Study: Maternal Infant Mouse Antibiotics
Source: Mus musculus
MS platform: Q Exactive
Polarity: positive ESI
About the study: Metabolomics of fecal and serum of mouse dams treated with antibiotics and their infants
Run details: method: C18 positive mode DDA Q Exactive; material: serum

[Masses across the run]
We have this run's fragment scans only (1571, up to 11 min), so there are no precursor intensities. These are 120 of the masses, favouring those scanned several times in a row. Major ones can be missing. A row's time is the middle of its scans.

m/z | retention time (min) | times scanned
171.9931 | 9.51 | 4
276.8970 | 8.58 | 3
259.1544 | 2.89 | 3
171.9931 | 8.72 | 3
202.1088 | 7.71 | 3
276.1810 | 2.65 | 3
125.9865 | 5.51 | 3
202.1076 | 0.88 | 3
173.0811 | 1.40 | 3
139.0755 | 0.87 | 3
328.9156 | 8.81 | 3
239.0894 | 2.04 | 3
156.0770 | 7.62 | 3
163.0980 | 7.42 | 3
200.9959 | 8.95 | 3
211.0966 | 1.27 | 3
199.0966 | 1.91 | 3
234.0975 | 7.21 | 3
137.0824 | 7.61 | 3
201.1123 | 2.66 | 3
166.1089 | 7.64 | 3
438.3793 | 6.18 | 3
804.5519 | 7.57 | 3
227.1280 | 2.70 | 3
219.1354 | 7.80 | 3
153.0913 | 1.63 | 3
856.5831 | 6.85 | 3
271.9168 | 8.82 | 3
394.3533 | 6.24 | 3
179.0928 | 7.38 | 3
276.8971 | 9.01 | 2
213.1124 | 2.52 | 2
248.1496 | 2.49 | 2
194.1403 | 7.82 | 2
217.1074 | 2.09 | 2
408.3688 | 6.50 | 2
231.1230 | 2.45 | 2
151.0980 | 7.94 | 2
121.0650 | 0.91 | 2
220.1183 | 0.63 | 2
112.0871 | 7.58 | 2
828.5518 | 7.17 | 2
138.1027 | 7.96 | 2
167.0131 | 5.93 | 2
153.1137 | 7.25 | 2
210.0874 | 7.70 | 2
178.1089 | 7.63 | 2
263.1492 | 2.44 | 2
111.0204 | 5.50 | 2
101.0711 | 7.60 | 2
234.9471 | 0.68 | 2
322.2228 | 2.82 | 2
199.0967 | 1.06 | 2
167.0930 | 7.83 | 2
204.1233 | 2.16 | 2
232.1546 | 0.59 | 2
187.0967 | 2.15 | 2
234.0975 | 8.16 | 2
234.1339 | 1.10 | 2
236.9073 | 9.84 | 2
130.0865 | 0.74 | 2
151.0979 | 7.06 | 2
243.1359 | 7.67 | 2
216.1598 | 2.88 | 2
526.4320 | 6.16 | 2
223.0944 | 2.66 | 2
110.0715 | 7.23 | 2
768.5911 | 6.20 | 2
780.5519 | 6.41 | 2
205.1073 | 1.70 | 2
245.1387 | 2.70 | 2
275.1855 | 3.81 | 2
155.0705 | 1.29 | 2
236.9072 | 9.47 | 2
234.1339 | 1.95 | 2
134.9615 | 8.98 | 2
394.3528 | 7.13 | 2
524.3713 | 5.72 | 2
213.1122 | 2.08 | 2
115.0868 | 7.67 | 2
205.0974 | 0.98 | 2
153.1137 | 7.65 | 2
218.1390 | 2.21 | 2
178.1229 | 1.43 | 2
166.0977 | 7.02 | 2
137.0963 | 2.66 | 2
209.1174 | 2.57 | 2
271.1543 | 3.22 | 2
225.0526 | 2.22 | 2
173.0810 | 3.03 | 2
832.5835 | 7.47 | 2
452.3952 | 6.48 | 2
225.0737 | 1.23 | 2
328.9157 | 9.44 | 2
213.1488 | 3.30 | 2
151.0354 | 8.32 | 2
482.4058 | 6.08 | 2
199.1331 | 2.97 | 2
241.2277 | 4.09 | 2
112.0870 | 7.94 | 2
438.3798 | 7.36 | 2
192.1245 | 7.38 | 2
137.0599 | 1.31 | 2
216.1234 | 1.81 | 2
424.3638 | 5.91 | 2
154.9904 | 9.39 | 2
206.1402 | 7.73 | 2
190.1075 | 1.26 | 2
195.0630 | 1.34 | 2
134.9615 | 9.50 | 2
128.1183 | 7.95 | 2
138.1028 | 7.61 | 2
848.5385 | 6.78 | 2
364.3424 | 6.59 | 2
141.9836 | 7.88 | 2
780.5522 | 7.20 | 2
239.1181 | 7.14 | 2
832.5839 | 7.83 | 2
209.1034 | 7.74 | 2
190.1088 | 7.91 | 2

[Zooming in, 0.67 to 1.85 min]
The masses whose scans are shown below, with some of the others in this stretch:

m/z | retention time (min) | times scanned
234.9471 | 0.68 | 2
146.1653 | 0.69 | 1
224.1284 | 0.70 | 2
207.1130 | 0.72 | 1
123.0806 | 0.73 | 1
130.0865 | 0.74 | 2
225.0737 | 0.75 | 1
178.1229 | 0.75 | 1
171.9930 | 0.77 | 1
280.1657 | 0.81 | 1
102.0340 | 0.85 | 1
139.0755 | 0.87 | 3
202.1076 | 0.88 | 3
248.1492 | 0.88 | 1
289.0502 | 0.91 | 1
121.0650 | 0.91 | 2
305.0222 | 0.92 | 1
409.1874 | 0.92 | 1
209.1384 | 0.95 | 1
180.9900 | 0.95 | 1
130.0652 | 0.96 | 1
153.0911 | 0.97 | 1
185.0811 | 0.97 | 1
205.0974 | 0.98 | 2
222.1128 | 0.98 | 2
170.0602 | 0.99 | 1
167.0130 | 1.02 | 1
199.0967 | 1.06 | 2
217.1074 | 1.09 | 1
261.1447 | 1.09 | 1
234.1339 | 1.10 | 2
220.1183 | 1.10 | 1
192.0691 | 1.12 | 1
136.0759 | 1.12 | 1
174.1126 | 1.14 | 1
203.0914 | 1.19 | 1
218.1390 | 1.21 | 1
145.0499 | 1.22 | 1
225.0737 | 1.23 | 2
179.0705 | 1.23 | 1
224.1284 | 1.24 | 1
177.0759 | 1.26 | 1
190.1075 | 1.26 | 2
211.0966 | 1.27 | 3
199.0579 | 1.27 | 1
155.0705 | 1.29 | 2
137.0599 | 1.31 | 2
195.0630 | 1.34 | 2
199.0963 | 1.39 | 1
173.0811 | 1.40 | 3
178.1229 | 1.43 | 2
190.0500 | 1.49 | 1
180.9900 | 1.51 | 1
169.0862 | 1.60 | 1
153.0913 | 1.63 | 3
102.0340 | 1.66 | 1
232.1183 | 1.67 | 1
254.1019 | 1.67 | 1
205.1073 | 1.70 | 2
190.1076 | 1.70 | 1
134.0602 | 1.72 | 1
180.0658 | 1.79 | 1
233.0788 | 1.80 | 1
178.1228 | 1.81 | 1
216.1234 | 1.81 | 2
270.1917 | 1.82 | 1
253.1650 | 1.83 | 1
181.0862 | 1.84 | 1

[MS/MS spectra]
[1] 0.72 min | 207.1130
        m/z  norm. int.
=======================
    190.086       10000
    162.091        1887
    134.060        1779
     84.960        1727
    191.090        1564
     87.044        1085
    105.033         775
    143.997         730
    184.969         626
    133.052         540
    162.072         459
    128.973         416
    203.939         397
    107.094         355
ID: Composition C11H15N2O2+; not identified further. Confidence 1.00.
Peaks: 87.044: C4H7O2+; 105.033: C7H5O+; 134.060: C8H8NO+; 162.091: C10H12NO+; 190.086: C11H12NO2+

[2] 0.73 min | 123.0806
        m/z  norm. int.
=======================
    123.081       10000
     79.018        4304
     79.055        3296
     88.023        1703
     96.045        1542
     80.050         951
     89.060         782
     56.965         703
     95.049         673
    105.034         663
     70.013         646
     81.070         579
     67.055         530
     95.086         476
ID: Likely formula C8H10O ([M+H]+, ion C8H11O+). Confidence 0.99.
Peaks: 67.055: C5H7+; 79.018: C5H3O+; 79.055: C6H7+; 81.070: C6H9+; 95.049: C6H7O+; 95.086: C7H11+; 123.081: C8H11O+ precursor

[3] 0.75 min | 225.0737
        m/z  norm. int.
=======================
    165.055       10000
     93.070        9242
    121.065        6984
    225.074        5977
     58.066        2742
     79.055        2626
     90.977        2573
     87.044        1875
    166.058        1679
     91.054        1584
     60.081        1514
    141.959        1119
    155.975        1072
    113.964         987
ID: Composition C9H14NaO5+; not identified further. This ion alone may not settle the call. Confidence 0.97.
Peaks: 79.055: C6H7+; 87.044: C4H7O2+; 91.054: C7H7+; 93.070: C7H9+; 121.065: C8H9O+; 165.055: C9H9O3+; 225.074: C9H14NaO5+ precursor

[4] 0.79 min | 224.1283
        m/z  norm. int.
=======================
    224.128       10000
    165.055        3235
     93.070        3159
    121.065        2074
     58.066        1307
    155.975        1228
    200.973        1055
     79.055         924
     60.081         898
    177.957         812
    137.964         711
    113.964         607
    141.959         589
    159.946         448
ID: Composition C12H18NO3+; not identified further. Confidence 1.00.
Peaks: 58.066: C3H8N+; 60.081: C3H10N+; 79.055: C6H7+; 93.070: C7H9+; 121.065: C8H9O+; 165.055: C9H9O3+; 224.128: C12H18NO3+ precursor

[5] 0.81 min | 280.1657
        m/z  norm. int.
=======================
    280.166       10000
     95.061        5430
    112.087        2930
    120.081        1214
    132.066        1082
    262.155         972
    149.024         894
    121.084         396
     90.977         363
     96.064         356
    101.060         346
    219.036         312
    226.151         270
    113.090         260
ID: Likely formula C14H21N3O3 ([M+H]+, ion C14H22N3O3+). Confidence 0.91.
Peaks: 95.061: C5H7N2+; 101.060: C5H9O2+; 112.087: C5H10N3+; 120.081: C8H10N+; 132.066: C5H10NO3+; 149.024: C8H5O3+; 262.155: C14H20N3O2+; 280.166: C14H22N3O3+ precursor
Ranked candidates for C14H21N3O3 [M+H]+: O=C(O)CC1(CC(=O)NCCc2cnc[nH]2)CCCC1 (15%); other (85%)

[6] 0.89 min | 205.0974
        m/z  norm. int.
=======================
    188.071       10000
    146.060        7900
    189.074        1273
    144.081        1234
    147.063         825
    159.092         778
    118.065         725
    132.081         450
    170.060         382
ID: C11H12N2O2, seen as [M+H]+. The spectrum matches Tryptophan, NC(Cc1c[nH]c2ccccc12)C(=O)O (MSI level 2). Ambiguous: O=C(O)CNCc1c[nH]c2ccccc12 fits too. (Indoles and derivatives).
Peaks: 118.065: C8H8N+; 132.081: C9H10N+; 144.081: C10H10N+; 146.060: C9H8NO+; 159.092: C10H11N2+; 170.060: C11H8NO+; 188.071: C11H10NO2+

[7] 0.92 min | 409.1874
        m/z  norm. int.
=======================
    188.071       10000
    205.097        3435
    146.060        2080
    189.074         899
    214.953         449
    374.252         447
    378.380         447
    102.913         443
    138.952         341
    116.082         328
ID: Comes out with scan 6, and the two masses fit one molecule, C11H12N2O2, as [M+H]+ there and [2M+H]+ here. That would make the ion C22H25N4O4+.
Peaks: 146.060: C9H8NO+; 188.071: C11H10NO2+; 205.097: C11H13N2O2+

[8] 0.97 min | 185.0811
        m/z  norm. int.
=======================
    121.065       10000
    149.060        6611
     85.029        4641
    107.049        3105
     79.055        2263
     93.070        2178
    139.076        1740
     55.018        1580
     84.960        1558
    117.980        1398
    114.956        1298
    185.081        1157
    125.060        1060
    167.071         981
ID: Composition C9H13O4+; not identified further. Confidence 1.00.
Peaks: 55.018: C3H3O+; 79.055: C6H7+; 85.029: C4H5O2+; 93.070: C7H9+; 107.049: C7H7O+; 121.065: C8H9O+; 125.060: C7H9O2+; 139.076: C8H11O2+; 149.060: C9H9O2+; 167.071: C9H11O3+; 185.081: C9H13O4+ precursor

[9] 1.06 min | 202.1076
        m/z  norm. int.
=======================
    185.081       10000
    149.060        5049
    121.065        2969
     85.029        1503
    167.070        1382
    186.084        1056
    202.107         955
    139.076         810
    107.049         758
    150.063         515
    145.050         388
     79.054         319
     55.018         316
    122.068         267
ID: Composition C9H16NO4+; not identified further. Confidence 1.00.
Peaks: 85.029: C4H5O2+; 107.049: C7H7O+; 121.065: C8H9O+; 139.076: C8H11O2+; 149.060: C9H9O2+; 167.070: C9H11O3+; 185.081: C9H13O4+; 202.107: C9H16NO4+ precursor

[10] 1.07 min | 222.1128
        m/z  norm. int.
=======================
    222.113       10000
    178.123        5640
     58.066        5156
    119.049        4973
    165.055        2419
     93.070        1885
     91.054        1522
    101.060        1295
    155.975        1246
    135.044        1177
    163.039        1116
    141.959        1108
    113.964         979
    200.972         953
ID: Composition C12H16NO3+; not identified further. Confidence 1.00.
Peaks: 58.066: C3H8N+; 91.054: C7H7+; 93.070: C7H9+; 101.060: C5H9O2+; 119.049: C8H7O+; 135.044: C8H7O2+; 163.039: C9H7O3+; 165.055: C9H9O3+; 178.123: C11H16NO+; 222.113: C12H16NO3+ precursor

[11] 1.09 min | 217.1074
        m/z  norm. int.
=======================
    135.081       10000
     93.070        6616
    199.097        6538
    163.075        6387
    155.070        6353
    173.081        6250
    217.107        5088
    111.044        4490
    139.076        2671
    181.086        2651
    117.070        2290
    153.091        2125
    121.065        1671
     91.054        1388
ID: Composition C10H17O5+; not identified further. Confidence 0.99.
Peaks: 91.054: C7H7+; 93.070: C7H9+; 111.044: C6H7O2+; 117.070: C9H9+; 121.065: C8H9O+; 135.081: C9H11O+; 139.076: C8H11O2+; 153.091: C9H13O2+; 155.070: C8H11O3+; 163.075: C10H11O2+; 173.081: C8H13O4+; 181.086: C10H13O3+; 199.097: C10H15O4+; 217.107: C10H17O5+ precursor

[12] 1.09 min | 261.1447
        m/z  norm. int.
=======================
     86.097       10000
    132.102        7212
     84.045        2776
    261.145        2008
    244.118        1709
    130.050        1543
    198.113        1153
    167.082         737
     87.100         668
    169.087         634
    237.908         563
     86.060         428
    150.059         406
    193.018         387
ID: Neutral formula C11H20N2O5 ([M+H]+); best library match gamma-Glutamylleucine, SMILES CC(C)CC(NC(=O)CCC(N)C(=O)O)C(=O)O. Regioisomers cannot be ruled out by MS2. Compound class: Organic acids and derivatives / Carboxylic acids and derivatives.
Peaks: 84.045: C4H6NO+; 86.060: C4H8NO+; 86.097: C5H12N+; 130.050: C5H8NO3+; 132.102: C6H14NO2+; 169.087: C9H13O3+; 198.113: C10H16NO3+; 244.118: C11H18NO5+; 261.145: C11H21N2O5+ precursor

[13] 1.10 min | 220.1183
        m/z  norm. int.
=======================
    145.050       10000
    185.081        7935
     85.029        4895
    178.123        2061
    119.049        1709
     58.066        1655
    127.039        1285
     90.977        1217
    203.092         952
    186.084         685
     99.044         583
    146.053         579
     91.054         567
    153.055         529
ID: Likely formula C9H14O5 ([M+NH4]+, ion C9H18NO5+). Confidence 1.00.
Peaks: 85.029: C4H5O2+; 91.054: C7H7+; 99.044: C5H7O2+; 119.049: C8H7O+; 127.039: C6H7O3+; 145.050: C6H9O4+; 153.055: C8H9O3+; 185.081: C9H13O4+; 203.092: C9H15O5+

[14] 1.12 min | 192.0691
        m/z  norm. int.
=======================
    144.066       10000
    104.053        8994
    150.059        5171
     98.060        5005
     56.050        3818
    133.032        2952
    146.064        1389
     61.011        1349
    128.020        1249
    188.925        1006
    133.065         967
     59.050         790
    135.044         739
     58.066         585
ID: Neutral formula C7H13NO3S ([M+H]+); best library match N-acetyl-dl-methionine, SMILES CSCCC(N=C(C)O)C(=O)O. Ambiguous: CCCC(=O)NC(CS)C(=O)O fits too. Class: Organic acids and derivatives / Carboxylic acids and derivatives.
Peaks: 56.050: C3H6N+; 61.011: C2H5S+; 98.060: C5H8NO+; 104.053: C4H10NS+; 133.032: C5H9O2S+; 144.066: C6H10NO3+; 146.064: C6H12NOS+; 150.059: C5H12NO2S+

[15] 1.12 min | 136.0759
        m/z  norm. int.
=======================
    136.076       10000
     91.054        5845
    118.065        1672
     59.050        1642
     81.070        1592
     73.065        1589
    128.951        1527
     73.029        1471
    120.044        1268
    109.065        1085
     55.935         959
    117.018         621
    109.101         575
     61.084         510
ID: Composition C8H10NO+; not identified further. Confidence 1.00.
Peaks: 59.050: C3H7O+; 81.070: C6H9+; 91.054: C7H7+; 109.065: C7H9O+; 118.065: C8H8N+; 120.044: C7H6NO+; 136.076: C8H10NO+ precursor

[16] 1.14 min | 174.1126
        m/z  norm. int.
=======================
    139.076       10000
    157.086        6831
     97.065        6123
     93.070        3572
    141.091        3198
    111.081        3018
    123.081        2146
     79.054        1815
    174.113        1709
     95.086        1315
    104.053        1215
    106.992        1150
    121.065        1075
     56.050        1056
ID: Likely formula C8H12O3 ([M+NH4]+, ion C8H16NO3+). Confidence 0.96.
Peaks: 79.054: C6H7+; 93.070: C7H9+; 95.086: C7H11+; 97.065: C6H9O+; 111.081: C7H11O+; 121.065: C8H9O+; 139.076: C8H11O2+; 157.086: C8H13O3+; 174.113: C8H16NO3+ precursor

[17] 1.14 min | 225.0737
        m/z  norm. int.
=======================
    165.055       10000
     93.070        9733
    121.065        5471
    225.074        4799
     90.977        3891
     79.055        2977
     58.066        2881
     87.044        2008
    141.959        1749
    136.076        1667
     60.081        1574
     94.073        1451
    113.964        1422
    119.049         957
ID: Composition C9H14NaO5+; not identified further. This ion alone may not settle the call. Confidence 0.92.
Peaks: 79.055: C6H7+; 87.044: C4H7O2+; 93.070: C7H9+; 119.049: C8H7O+; 121.065: C8H9O+; 165.055: C9H9O3+; 225.074: C9H14NaO5+ precursor

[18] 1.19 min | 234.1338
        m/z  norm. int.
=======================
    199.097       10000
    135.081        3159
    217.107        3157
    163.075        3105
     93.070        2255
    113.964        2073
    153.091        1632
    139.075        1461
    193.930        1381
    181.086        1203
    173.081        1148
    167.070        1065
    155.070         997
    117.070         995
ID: Composition C10H20NO5+; not identified further. Confidence 1.00.
Peaks: 93.070: C7H9+; 117.070: C9H9+; 135.081: C9H11O+; 139.075: C8H11O2+; 153.091: C9H13O2+; 155.070: C8H11O3+; 163.075: C10H11O2+; 167.070: C9H11O3+; 173.081: C8H13O4+; 181.086: C10H13O3+; 199.097: C10H15O4+; 217.107: C10H17O5+

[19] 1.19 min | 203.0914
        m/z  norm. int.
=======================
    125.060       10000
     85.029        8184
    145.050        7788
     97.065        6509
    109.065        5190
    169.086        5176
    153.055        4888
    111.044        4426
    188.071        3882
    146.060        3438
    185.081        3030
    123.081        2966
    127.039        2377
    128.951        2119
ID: Composition C9H15O5+; not identified further. Confidence 0.94.
Peaks: 85.029: C4H5O2+; 97.065: C6H9O+; 109.065: C7H9O+; 111.044: C6H7O2+; 123.081: C8H11O+; 125.060: C7H9O2+; 127.039: C6H7O3+; 145.050: C6H9O4+; 153.055: C8H9O3+; 185.081: C9H13O4+

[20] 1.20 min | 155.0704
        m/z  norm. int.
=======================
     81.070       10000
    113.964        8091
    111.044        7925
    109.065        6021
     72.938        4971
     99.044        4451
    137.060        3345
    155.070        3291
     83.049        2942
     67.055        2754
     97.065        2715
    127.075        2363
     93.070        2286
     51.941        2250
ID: Composition C8H11O3+; not identified further. Confidence 1.00.
Peaks: 67.055: C5H7+; 81.070: C6H9+; 83.049: C5H7O+; 93.070: C7H9+; 97.065: C6H9O+; 99.044: C5H7O2+; 109.065: C7H9O+; 111.044: C6H7O2+; 127.075: C7H11O2+; 137.060: C8H9O2+; 155.070: C8H11O3+ precursor

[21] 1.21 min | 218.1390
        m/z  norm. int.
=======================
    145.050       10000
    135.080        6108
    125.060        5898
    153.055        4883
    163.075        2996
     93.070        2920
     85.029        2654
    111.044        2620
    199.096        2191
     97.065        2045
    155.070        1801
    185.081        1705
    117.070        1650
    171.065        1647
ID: By mass alone: 145.050 C6H9O4+, 97.065 C6H9O+, 85.029 C4H5O2+. No confident formula. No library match.

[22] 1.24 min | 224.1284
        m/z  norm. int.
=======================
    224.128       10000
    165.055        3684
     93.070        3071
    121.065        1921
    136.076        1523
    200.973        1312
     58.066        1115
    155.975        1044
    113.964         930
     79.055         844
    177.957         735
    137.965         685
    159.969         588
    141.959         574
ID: Composition C12H18NO3+; not identified further. Confidence 1.00.
Peaks: 58.066: C3H8N+; 79.055: C6H7+; 93.070: C7H9+; 121.065: C8H9O+; 136.076: C8H10NO+; 165.055: C9H9O3+; 224.128: C12H18NO3+ precursor

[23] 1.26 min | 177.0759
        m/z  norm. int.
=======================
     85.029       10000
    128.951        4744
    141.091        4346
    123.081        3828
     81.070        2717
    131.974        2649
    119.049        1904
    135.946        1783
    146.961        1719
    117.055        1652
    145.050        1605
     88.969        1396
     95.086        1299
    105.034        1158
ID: Likely formula C7H12O5 ([M+H]+, ion C7H13O5+). Some main peaks are unassigned, so the spectrum may be mixed.

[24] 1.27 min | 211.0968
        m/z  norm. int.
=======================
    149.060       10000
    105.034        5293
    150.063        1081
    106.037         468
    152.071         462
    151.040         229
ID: Likely formula C11H14O4 ([M+H]+, ion C11H15O4+). Confidence 0.99. Class: Benzene and substituted derivatives.
Peaks: 105.034: C7H5O+; 149.060: C9H9O2+
Ranked candidates for C11H14O4 [M+H]+: 2-(2-Hydroxyethoxy)ethyl benzoate, O=C(OCCOCCO)c1ccccc1 (57%); other (43%)

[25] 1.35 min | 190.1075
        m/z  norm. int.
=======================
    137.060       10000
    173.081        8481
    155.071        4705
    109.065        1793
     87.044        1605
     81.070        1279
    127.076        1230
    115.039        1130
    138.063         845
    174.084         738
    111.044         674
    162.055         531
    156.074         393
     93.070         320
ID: Composition C8H16NO4+; not identified further. Confidence 1.00.
Peaks: 81.070: C6H9+; 87.044: C4H7O2+; 109.065: C7H9O+; 111.044: C6H7O2+; 115.039: C5H7O3+; 127.076: C7H11O2+; 137.060: C8H9O2+; 155.071: C8H11O3+; 173.081: C8H13O4+

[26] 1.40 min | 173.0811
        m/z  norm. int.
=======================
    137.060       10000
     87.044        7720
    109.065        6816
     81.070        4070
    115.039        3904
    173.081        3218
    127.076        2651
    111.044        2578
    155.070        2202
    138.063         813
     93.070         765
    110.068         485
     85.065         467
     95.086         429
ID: Composition C8H13O4+; not identified further. Confidence 0.97.
Peaks: 81.070: C6H9+; 85.065: C5H9O+; 87.044: C4H7O2+; 93.070: C7H9+; 95.086: C7H11+; 109.065: C7H9O+; 111.044: C6H7O2+; 115.039: C5H7O3+; 127.076: C7H11O2+; 137.060: C8H9O2+; 155.070: C8H11O3+; 173.081: C8H13O4+ precursor

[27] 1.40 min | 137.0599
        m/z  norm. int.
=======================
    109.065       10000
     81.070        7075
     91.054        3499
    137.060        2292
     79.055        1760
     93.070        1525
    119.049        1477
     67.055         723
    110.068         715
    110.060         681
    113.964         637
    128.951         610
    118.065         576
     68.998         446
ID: Composition C8H9O2+; not identified further. Confidence 1.00.
Peaks: 67.055: C5H7+; 68.998: C3HO2+; 79.055: C6H7+; 81.070: C6H9+; 91.054: C7H7+; 93.070: C7H9+; 109.065: C7H9O+; 119.049: C8H7O+; 137.060: C8H9O2+ precursor

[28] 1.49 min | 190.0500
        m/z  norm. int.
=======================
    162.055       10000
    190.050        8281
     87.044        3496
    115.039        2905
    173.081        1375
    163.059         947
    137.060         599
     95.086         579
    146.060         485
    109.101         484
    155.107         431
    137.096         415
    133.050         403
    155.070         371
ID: Likely formula C10H7NO3 ([M+H]+, ion C10H8NO3+). Confidence 0.95.
Peaks: 146.060: C9H8NO+; 162.055: C9H8NO2+; 190.050: C10H8NO3+ precursor
Ranked candidates for C10H7NO3 [M+H]+: Kynurenic acid, O=C(O)c1cc(=O)c2ccccc2[nH]1 (35%); (8-hydroxyquinolin-2-yl) formate, O=COc1ccc2cccc(O)c2n1 (9%); other (56%)

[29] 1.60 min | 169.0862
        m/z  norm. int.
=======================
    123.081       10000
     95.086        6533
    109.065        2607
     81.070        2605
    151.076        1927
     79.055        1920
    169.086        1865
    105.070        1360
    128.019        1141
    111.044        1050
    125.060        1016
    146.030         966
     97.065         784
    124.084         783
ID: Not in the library, but it fragments like Terrein (CCCC1CC(=O)C(=O)C1=O) offset by +14.0157 = +CH2. 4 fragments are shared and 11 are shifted. Ion C9H13O3+, neutral C9H12O3. The formula is firmer than the structure.
Peaks: 79.055: C6H7+; 81.070: C6H9+; 95.086: C7H11+; 97.065: C6H9O+; 105.070: C8H9+; 109.065: C7H9O+; 111.044: C6H7O2+; 123.081: C8H11O+; 125.060: C7H9O2+; 151.076: C9H11O2+; 169.086: C9H13O3+ precursor

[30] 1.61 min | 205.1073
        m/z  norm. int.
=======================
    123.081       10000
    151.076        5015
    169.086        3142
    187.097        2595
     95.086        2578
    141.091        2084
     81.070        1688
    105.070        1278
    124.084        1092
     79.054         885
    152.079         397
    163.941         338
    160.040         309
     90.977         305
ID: Likely formula C9H16O5 ([M+H]+, ion C9H17O5+). Confidence 0.96.
Peaks: 79.054: C6H7+; 81.070: C6H9+; 95.086: C7H11+; 105.070: C8H9+; 123.081: C8H11O+; 141.091: C8H13O2+; 151.076: C9H11O2+; 169.086: C9H13O3+; 187.097: C9H15O4+

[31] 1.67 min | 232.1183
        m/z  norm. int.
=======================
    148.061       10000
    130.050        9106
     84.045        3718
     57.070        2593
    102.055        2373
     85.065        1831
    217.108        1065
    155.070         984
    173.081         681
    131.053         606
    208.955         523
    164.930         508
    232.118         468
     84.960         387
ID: Likely formula C10H17NO5 ([M+H]+, ion C10H18NO5+). Confidence 0.98. Class: Carboxylic acids and derivatives.
Peaks: 57.070: C4H9+; 84.045: C4H6NO+; 85.065: C5H9O+; 102.055: C4H8NO2+; 130.050: C5H8NO3+; 148.061: C5H10NO4+; 155.070: C8H11O3+; 173.081: C8H13O4+; 232.118: C10H18NO5+ precursor
Ranked candidates for C10H17NO5 [M+H]+: CC(C)CC(=O)NC(CCC(=O)O)C(=O)O (32%); Glu-C5:0, CCCCC(=O)NC(CCC(=O)O)C(=O)O (in silico) (3%); other (65%)

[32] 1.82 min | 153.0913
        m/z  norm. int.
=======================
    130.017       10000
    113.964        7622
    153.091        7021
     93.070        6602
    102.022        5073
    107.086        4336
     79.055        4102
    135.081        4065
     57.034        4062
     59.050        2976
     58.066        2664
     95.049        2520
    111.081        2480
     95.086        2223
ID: Likely formula C9H12O2 ([M+H]+, ion C9H13O2+).

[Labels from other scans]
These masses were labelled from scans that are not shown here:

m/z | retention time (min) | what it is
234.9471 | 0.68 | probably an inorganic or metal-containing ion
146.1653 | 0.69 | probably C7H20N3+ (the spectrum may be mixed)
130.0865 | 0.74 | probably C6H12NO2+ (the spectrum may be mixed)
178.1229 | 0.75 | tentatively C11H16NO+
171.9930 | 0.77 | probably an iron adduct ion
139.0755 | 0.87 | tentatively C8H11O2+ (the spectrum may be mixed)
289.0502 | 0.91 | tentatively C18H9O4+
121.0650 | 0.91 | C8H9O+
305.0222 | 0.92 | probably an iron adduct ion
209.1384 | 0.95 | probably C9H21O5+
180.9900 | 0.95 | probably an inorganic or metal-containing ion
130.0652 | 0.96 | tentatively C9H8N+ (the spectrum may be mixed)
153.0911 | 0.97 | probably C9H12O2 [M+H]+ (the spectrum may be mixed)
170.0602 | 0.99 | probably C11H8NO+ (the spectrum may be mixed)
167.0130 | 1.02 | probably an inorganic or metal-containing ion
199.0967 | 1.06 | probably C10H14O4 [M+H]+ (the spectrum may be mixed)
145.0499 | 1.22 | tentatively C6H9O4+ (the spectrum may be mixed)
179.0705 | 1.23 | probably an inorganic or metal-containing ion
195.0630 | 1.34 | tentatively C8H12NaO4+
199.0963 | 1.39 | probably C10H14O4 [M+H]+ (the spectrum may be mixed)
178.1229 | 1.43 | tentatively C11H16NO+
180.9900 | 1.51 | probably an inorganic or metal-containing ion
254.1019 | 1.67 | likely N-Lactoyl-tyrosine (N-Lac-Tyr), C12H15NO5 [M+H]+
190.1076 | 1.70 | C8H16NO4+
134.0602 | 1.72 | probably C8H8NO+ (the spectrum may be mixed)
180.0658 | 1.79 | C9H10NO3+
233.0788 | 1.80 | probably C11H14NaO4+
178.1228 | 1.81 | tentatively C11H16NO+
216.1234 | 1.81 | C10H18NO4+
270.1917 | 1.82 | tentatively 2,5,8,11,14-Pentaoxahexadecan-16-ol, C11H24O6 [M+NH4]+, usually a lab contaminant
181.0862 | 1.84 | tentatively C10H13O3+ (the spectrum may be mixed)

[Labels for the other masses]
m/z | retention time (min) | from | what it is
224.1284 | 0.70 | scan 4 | C12H18NO3+
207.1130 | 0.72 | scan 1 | C11H15N2O2+
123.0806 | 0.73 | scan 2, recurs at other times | probably C8H10O [M+H]+ (perhaps background, or a peak's tail)
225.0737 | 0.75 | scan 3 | probably C9H14NaO5+
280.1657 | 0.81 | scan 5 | probably C14H21N3O3 [M+H]+
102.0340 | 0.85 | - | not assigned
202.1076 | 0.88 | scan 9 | C9H16NO4+
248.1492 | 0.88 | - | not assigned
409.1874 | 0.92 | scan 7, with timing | probably [2M+H]+ of the molecule that gives 205.0974 (putatively Tryptophan or an isomer)
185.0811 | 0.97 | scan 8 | C9H13O4+
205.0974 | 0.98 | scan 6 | putatively Tryptophan or an isomer, C11H12N2O2 [M+H]+
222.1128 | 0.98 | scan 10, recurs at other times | C12H16NO3+ (perhaps background, or a peak's tail)
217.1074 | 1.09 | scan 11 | C10H17O5+
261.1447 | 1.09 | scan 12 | putatively gamma-Glutamylleucine or an isomer, C11H20N2O5 [M+H]+
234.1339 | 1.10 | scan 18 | C10H20NO5+
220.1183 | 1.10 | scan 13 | probably C9H14O5 [M+NH4]+
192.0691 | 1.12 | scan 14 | putatively N-acetyl-dl-methionine or an isomer, C7H13NO3S [M+H]+
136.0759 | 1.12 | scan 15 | C8H10NO+
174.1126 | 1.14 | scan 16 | probably C8H12O3 [M+NH4]+
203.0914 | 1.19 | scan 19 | C9H15O5+
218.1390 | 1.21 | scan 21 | not assigned
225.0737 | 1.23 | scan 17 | probably C9H14NaO5+
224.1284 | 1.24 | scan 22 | C12H18NO3+
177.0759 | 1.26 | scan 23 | probably C7H12O5 [M+H]+ (the spectrum may be mixed)
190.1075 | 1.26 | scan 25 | C8H16NO4+
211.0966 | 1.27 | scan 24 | probably C11H14O4 [M+H]+
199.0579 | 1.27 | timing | probably [M+Na]+ of the molecule that gives 177.0759 (C7H12O5)
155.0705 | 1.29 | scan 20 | C8H11O3+
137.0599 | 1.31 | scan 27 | C8H9O2+
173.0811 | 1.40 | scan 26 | C8H13O4+
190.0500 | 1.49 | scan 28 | probably C10H7NO3 [M+H]+
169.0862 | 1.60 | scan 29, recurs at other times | C9H13O3+ (perhaps background, or a peak's tail)
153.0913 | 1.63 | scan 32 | probably C9H12O2 [M+H]+
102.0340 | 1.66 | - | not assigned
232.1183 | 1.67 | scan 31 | probably C10H17NO5 [M+H]+
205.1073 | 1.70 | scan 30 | probably C9H16O5 [M+H]+
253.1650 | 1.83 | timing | probably [M+H]+ of the molecule that gives 270.1917 (tentatively 2,5,8,11,14-Pentaoxahexadecan-16-ol), usually a lab contaminant

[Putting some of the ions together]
- At 0.98 min, 2 masses probably come from one molecule, putatively Tryptophan or an isomer (C11H12N2O2): 205.0974 [M+H]+ and 409.1874 [2M+H]+.
- At 1.26 min, 2 masses probably come from one molecule, C7H12O5: 177.0759 [M+H]+ and 199.0579 [M+Na]+.
- At 1.82 min, 2 masses probably come from one molecule, tentatively 2,5,8,11,14-Pentaoxahexadecan-16-ol (C11H24O6), usually a lab contaminant: 270.1917 [M+NH4]+ and 253.1650 [M+H]+.